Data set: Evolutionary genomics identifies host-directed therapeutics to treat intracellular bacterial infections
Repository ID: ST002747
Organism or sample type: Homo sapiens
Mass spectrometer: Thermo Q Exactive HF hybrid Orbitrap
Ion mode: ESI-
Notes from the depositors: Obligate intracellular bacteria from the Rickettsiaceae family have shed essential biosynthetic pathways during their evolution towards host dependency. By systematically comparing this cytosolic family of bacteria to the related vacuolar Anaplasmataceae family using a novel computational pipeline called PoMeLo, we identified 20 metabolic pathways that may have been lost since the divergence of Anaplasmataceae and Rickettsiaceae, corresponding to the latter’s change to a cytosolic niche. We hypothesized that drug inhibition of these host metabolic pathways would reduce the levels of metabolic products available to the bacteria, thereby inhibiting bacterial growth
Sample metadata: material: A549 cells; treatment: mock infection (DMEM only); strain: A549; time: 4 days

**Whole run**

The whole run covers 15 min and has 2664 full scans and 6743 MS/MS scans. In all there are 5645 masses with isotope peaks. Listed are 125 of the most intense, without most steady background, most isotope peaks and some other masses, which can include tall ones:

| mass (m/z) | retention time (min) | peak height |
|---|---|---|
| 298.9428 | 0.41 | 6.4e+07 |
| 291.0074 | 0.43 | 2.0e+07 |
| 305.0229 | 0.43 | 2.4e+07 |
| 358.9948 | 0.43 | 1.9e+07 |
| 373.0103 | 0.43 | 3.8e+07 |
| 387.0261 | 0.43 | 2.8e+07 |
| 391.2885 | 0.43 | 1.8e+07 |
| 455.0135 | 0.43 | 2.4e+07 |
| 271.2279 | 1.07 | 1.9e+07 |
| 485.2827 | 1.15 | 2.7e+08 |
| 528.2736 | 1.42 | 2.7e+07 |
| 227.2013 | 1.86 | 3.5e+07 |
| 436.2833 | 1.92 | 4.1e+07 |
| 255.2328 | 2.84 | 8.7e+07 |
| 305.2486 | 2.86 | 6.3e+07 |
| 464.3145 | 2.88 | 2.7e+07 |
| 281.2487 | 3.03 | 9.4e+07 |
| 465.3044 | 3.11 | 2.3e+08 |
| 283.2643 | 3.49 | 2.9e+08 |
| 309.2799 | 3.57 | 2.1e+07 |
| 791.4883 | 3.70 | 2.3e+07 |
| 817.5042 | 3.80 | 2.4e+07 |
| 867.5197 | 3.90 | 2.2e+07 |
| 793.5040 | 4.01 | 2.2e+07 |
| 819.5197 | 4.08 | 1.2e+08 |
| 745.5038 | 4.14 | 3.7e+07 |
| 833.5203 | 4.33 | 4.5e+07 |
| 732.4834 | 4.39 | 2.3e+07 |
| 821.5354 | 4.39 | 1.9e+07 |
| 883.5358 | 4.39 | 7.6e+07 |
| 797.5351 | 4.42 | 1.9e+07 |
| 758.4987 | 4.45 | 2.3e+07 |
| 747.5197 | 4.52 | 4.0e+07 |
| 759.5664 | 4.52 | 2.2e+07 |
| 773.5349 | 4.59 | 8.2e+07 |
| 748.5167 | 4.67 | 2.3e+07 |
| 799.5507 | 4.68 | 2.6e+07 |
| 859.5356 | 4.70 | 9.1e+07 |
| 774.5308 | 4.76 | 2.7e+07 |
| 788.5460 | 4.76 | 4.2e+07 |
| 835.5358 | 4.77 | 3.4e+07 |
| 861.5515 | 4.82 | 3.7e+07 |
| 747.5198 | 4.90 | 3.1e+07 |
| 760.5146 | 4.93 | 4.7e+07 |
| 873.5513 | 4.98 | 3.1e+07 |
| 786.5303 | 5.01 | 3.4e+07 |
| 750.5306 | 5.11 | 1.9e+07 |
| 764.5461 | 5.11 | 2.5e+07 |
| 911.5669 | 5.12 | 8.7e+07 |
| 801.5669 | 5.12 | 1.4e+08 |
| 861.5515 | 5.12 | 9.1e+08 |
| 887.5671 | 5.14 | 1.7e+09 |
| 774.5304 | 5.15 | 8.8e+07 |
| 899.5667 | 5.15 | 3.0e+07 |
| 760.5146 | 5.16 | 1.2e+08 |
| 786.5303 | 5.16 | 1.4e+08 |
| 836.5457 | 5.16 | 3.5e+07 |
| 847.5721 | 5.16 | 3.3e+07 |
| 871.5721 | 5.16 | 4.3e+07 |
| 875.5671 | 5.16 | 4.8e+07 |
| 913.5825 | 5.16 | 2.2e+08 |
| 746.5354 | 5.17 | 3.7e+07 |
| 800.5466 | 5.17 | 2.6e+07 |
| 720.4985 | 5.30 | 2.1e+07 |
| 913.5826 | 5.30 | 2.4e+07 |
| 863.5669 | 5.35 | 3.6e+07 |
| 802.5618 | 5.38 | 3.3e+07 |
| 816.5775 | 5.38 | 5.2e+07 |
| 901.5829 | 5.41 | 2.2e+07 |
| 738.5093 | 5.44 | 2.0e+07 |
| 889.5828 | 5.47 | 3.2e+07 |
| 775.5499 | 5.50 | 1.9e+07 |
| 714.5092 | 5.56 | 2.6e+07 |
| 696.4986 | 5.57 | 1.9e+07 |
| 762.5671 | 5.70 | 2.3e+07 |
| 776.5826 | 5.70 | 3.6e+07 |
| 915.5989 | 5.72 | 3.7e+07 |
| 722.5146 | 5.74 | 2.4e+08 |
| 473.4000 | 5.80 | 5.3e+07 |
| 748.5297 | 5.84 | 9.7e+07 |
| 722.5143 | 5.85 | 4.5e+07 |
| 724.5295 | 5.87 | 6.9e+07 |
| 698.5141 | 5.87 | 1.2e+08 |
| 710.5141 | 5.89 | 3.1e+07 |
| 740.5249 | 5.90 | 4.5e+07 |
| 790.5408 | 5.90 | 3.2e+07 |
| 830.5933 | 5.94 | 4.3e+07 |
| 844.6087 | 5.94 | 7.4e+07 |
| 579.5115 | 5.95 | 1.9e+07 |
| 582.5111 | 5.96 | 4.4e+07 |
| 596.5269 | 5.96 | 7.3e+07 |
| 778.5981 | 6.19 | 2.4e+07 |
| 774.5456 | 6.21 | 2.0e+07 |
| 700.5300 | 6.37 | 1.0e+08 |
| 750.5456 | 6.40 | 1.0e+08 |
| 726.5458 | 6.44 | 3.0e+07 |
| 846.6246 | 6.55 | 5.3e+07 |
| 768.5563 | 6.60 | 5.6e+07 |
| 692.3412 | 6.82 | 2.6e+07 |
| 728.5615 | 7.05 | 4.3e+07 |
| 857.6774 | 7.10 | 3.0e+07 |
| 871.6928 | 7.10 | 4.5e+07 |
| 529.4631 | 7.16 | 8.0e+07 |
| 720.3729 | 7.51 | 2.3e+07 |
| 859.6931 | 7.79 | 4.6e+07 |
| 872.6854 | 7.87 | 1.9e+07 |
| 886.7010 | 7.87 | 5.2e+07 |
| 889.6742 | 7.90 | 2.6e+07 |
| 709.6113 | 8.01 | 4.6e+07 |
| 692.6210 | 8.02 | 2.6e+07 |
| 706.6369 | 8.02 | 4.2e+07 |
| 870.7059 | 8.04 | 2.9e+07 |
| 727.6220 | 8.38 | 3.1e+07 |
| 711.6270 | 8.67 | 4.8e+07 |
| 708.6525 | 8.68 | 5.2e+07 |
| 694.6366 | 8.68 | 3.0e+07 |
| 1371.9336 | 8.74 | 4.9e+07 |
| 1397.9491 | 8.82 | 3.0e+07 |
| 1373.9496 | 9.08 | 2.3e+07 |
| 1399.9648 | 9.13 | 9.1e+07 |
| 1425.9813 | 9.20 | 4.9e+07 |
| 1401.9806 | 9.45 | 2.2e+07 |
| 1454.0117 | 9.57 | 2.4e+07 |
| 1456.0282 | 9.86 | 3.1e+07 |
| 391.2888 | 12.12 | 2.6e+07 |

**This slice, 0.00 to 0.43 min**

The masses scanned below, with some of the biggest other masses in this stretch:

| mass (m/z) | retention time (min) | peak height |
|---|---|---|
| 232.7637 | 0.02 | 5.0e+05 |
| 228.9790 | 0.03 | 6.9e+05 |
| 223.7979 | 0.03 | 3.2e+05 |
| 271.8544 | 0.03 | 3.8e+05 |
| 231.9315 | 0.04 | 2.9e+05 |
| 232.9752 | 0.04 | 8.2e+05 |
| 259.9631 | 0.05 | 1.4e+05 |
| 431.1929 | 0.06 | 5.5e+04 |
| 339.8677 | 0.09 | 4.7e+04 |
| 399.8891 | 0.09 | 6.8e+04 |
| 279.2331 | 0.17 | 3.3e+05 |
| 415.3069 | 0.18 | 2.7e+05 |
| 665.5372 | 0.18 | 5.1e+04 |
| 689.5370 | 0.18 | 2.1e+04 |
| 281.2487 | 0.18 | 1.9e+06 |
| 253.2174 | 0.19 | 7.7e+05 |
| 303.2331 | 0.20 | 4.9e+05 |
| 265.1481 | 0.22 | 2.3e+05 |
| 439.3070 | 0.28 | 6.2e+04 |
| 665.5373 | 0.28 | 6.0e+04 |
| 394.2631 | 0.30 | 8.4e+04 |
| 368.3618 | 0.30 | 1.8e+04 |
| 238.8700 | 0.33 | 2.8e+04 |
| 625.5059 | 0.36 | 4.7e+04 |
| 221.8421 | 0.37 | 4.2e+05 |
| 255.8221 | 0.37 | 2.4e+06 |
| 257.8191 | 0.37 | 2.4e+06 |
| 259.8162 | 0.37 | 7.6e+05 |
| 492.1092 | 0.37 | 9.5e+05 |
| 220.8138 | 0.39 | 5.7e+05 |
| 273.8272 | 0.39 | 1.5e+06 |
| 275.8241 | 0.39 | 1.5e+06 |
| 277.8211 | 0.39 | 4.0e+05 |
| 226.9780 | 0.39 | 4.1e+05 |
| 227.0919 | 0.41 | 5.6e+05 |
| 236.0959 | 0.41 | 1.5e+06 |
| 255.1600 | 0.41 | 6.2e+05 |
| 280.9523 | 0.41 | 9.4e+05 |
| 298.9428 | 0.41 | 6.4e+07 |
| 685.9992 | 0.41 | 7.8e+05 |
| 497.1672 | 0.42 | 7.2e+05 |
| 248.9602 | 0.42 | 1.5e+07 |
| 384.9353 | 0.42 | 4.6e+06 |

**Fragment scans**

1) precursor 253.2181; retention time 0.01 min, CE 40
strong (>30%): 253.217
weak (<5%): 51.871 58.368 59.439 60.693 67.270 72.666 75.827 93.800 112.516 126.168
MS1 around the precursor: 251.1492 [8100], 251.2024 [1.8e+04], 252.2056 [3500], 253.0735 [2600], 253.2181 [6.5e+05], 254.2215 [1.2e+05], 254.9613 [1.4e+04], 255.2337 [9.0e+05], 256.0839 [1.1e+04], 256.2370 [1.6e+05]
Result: Ion formula probably C16H29O2-. This scan alone may not settle the call.

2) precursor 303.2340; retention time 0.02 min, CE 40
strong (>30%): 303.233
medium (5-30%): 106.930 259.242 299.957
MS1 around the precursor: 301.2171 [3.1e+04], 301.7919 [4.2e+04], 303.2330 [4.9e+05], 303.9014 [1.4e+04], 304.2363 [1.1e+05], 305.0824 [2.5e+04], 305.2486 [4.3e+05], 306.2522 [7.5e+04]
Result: Ion formula C20H31O2-; adduct and structure open. This scan alone may not settle the call.

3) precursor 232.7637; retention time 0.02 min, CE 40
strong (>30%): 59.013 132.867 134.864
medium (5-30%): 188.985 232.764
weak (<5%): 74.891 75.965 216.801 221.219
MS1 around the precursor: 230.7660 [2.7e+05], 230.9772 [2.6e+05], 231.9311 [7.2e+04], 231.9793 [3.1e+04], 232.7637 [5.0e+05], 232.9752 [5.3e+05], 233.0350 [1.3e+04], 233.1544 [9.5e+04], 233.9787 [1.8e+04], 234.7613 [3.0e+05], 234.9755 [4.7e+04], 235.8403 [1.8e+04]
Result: Reads as inorganic or metal-containing ion. The spectrum may be mixed.

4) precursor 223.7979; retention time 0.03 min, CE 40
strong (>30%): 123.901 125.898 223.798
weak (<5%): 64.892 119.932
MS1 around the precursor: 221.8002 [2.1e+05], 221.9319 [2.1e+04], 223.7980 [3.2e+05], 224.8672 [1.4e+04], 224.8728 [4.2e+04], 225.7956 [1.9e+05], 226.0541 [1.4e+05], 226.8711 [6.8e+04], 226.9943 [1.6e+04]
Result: Reads as inorganic or metal-containing ion.

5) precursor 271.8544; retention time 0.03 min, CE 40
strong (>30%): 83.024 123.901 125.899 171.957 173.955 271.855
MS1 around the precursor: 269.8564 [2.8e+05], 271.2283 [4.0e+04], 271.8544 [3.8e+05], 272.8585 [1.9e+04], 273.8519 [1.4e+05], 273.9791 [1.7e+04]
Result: Reads as inorganic or metal-containing ion.

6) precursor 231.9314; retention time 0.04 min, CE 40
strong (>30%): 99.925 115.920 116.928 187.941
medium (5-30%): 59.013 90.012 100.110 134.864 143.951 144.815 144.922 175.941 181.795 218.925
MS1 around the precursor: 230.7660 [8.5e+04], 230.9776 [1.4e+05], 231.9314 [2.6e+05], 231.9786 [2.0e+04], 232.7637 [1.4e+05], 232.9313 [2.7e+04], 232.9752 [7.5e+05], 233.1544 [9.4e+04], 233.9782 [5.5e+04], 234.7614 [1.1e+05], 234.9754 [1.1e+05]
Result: Reads as inorganic or metal-containing ion.

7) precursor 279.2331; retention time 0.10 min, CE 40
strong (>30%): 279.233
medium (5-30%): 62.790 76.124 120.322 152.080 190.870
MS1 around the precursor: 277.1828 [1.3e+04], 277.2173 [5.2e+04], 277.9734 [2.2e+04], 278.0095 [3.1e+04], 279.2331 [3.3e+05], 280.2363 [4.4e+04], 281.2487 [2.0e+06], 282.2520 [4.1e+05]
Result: Ion formula C18H31O2-; adduct and structure open. This scan alone may not settle the call.

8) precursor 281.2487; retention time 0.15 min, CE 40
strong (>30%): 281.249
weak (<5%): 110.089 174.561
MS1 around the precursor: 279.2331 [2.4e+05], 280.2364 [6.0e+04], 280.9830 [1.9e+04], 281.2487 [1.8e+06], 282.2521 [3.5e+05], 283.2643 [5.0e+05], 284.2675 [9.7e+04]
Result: Ion formula probably C18H33O2-. This scan alone may not settle the call.

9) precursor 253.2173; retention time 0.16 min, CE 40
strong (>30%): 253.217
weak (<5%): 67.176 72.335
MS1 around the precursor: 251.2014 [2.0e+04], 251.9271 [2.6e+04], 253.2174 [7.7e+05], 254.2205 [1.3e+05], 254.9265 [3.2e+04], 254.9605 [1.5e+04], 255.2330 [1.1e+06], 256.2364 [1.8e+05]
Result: Ion formula probably C16H29O2-. This scan alone may not settle the call.

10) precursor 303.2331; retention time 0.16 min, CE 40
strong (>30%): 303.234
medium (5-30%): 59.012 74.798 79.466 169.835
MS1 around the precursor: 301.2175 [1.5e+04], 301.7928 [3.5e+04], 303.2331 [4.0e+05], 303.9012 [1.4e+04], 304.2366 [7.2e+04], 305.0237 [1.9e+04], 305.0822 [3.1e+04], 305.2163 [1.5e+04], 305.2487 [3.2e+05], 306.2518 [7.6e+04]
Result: Ion formula C20H31O2-; adduct and structure open. This scan alone may not settle the call.

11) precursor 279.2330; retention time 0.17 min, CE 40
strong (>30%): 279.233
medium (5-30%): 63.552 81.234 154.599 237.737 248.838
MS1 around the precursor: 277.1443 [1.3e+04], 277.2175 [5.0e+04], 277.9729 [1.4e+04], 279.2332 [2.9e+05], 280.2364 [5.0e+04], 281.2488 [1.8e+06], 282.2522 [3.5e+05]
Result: Ion formula C18H31O2-; adduct and structure open. This scan alone may not settle the call.

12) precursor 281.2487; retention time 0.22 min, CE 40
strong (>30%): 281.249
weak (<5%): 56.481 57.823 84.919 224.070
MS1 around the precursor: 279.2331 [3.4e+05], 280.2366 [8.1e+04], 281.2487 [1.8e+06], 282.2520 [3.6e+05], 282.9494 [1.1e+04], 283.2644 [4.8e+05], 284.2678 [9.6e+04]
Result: Ion formula probably C18H33O2-. This scan alone may not settle the call.

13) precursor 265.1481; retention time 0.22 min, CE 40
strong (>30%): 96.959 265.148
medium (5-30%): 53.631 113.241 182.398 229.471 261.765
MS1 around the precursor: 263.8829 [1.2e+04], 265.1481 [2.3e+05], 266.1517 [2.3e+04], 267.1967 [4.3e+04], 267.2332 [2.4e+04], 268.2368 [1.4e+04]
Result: Ion formula C12H25O4S-; adduct and structure open. This scan alone may not settle the call.

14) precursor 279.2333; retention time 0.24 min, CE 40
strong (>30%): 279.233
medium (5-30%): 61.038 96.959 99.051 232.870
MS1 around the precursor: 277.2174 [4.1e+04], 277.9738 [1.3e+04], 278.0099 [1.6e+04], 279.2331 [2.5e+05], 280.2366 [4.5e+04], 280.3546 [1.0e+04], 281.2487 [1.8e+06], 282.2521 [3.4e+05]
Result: Ion formula probably C18H31O2-.

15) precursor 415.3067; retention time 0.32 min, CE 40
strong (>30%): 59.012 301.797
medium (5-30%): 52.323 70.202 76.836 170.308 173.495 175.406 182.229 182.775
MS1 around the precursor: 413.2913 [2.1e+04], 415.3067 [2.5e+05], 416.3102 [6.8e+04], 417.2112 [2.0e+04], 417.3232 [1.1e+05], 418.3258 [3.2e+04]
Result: Ion formula probably C23H43O6-. This scan alone may not settle the call. Some main peaks are unassigned, so the spectrum may be mixed.

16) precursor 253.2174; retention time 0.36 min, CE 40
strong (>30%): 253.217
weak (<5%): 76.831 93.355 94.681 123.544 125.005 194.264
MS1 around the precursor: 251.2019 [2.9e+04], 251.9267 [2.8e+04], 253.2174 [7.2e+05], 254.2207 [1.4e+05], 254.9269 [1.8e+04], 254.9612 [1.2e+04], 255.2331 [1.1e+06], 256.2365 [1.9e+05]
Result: Ion formula probably C16H29O2-. This scan alone may not settle the call.

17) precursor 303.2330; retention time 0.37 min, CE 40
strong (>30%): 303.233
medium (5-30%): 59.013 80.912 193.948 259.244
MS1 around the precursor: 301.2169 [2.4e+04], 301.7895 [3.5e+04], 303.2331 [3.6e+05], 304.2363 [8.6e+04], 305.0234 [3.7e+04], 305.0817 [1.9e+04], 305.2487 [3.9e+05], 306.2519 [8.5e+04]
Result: Ion formula probably C20H31O2-. This scan alone may not settle the call.

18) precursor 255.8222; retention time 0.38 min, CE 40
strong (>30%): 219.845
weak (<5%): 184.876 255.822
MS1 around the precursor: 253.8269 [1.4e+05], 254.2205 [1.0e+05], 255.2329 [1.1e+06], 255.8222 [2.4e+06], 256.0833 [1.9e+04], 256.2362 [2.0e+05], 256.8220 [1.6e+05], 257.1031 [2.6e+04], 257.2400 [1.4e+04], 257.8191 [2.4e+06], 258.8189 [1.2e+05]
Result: Reads as inorganic or metal-containing ion.

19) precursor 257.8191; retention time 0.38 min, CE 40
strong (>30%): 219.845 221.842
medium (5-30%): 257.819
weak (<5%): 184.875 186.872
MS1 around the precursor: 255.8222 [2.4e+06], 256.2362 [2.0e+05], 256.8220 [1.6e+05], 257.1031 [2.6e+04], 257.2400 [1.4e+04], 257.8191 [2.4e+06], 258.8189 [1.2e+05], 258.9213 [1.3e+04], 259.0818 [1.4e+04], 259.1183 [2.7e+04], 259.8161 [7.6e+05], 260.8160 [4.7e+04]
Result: Reads as inorganic or metal-containing ion.

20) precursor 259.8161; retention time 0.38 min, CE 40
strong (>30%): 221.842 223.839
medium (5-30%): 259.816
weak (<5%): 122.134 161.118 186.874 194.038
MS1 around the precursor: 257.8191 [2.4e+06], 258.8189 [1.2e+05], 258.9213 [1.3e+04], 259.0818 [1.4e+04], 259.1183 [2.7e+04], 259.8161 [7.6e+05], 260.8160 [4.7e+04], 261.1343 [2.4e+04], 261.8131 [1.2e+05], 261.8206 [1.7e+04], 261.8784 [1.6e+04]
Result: Reads as inorganic or metal-containing ion.

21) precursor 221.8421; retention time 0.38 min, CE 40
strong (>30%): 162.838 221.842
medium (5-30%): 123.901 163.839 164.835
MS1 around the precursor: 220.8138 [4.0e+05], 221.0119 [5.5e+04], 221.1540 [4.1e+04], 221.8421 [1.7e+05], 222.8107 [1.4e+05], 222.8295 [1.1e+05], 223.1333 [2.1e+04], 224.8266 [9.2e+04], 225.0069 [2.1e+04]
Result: Reads as inorganic or metal-containing ion.

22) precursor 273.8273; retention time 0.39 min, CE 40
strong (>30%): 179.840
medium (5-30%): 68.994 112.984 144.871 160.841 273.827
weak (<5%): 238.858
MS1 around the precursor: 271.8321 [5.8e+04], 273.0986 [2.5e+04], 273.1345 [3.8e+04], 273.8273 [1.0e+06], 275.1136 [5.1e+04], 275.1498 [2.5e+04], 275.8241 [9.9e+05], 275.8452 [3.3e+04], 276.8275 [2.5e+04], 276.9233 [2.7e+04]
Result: Reads as inorganic or metal-containing ion.

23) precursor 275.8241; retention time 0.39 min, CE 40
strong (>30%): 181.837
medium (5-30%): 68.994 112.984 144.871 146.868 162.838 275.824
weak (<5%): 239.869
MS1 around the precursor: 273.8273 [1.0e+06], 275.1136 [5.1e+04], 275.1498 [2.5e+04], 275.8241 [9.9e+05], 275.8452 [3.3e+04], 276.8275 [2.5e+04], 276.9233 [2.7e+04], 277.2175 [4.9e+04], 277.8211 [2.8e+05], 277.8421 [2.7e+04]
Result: Reads as inorganic or metal-containing ion.

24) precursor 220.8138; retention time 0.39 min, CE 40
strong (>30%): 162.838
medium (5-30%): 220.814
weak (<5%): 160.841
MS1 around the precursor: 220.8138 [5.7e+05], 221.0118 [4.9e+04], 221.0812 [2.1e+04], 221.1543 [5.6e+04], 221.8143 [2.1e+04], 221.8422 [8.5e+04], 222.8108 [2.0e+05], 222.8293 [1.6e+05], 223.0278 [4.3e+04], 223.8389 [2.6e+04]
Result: Reads as inorganic or metal-containing ion.

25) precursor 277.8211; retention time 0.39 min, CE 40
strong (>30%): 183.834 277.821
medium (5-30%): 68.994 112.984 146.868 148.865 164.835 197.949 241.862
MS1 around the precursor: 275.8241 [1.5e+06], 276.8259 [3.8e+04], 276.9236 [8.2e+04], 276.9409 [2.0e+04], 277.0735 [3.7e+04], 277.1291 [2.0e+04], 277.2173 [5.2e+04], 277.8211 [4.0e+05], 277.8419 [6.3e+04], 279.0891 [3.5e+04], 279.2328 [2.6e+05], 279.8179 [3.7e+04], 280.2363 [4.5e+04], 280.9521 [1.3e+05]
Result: Reads as inorganic or metal-containing ion.

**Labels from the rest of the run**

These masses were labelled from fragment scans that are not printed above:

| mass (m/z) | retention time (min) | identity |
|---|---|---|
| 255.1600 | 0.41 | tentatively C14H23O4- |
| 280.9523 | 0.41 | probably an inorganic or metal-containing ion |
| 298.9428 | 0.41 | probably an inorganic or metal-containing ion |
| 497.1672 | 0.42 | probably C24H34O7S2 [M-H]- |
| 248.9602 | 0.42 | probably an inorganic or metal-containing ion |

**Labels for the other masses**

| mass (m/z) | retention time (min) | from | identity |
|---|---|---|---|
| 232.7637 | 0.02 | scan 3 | probably an inorganic or metal-containing ion |
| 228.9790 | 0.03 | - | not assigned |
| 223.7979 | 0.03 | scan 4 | probably an inorganic or metal-containing ion |
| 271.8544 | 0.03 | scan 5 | probably an inorganic or metal-containing ion |
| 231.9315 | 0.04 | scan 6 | probably an inorganic or metal-containing ion |
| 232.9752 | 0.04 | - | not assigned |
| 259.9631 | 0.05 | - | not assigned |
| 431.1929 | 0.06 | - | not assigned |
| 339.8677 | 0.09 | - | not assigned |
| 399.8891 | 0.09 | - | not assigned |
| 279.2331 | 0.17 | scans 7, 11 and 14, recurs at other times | probably C18H31O2- (perhaps background, or a peak's tail) |
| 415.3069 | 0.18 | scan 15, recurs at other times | tentatively C23H43O6- (the spectrum may be mixed) (perhaps background, or a peak's tail) |
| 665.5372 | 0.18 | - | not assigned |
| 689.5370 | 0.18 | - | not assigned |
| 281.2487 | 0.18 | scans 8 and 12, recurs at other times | tentatively C18H33O2- (perhaps background, or a peak's tail) |
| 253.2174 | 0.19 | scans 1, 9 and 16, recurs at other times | tentatively C16H29O2- (perhaps background, or a peak's tail) |
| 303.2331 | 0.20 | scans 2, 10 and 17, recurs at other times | probably C20H31O2- (perhaps background, or a peak's tail) |
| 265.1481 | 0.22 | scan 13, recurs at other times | probably C12H25O4S- (perhaps background, or a peak's tail) |
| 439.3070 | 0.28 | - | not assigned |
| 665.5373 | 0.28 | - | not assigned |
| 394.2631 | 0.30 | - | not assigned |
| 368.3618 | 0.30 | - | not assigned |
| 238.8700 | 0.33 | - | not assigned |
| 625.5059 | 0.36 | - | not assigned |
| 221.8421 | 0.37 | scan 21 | probably an inorganic or metal-containing ion |
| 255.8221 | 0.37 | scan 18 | probably an inorganic or metal-containing ion |
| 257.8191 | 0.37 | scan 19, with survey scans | probably an isotope peak of 255.8221 |
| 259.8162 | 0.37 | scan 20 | probably an inorganic or metal-containing ion |
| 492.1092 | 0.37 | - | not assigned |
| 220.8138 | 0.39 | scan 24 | probably an inorganic or metal-containing ion |
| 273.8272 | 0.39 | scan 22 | probably an inorganic or metal-containing ion |
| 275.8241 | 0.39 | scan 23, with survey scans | probably an isotope peak of 273.8272 |
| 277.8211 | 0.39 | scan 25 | probably an inorganic or metal-containing ion |
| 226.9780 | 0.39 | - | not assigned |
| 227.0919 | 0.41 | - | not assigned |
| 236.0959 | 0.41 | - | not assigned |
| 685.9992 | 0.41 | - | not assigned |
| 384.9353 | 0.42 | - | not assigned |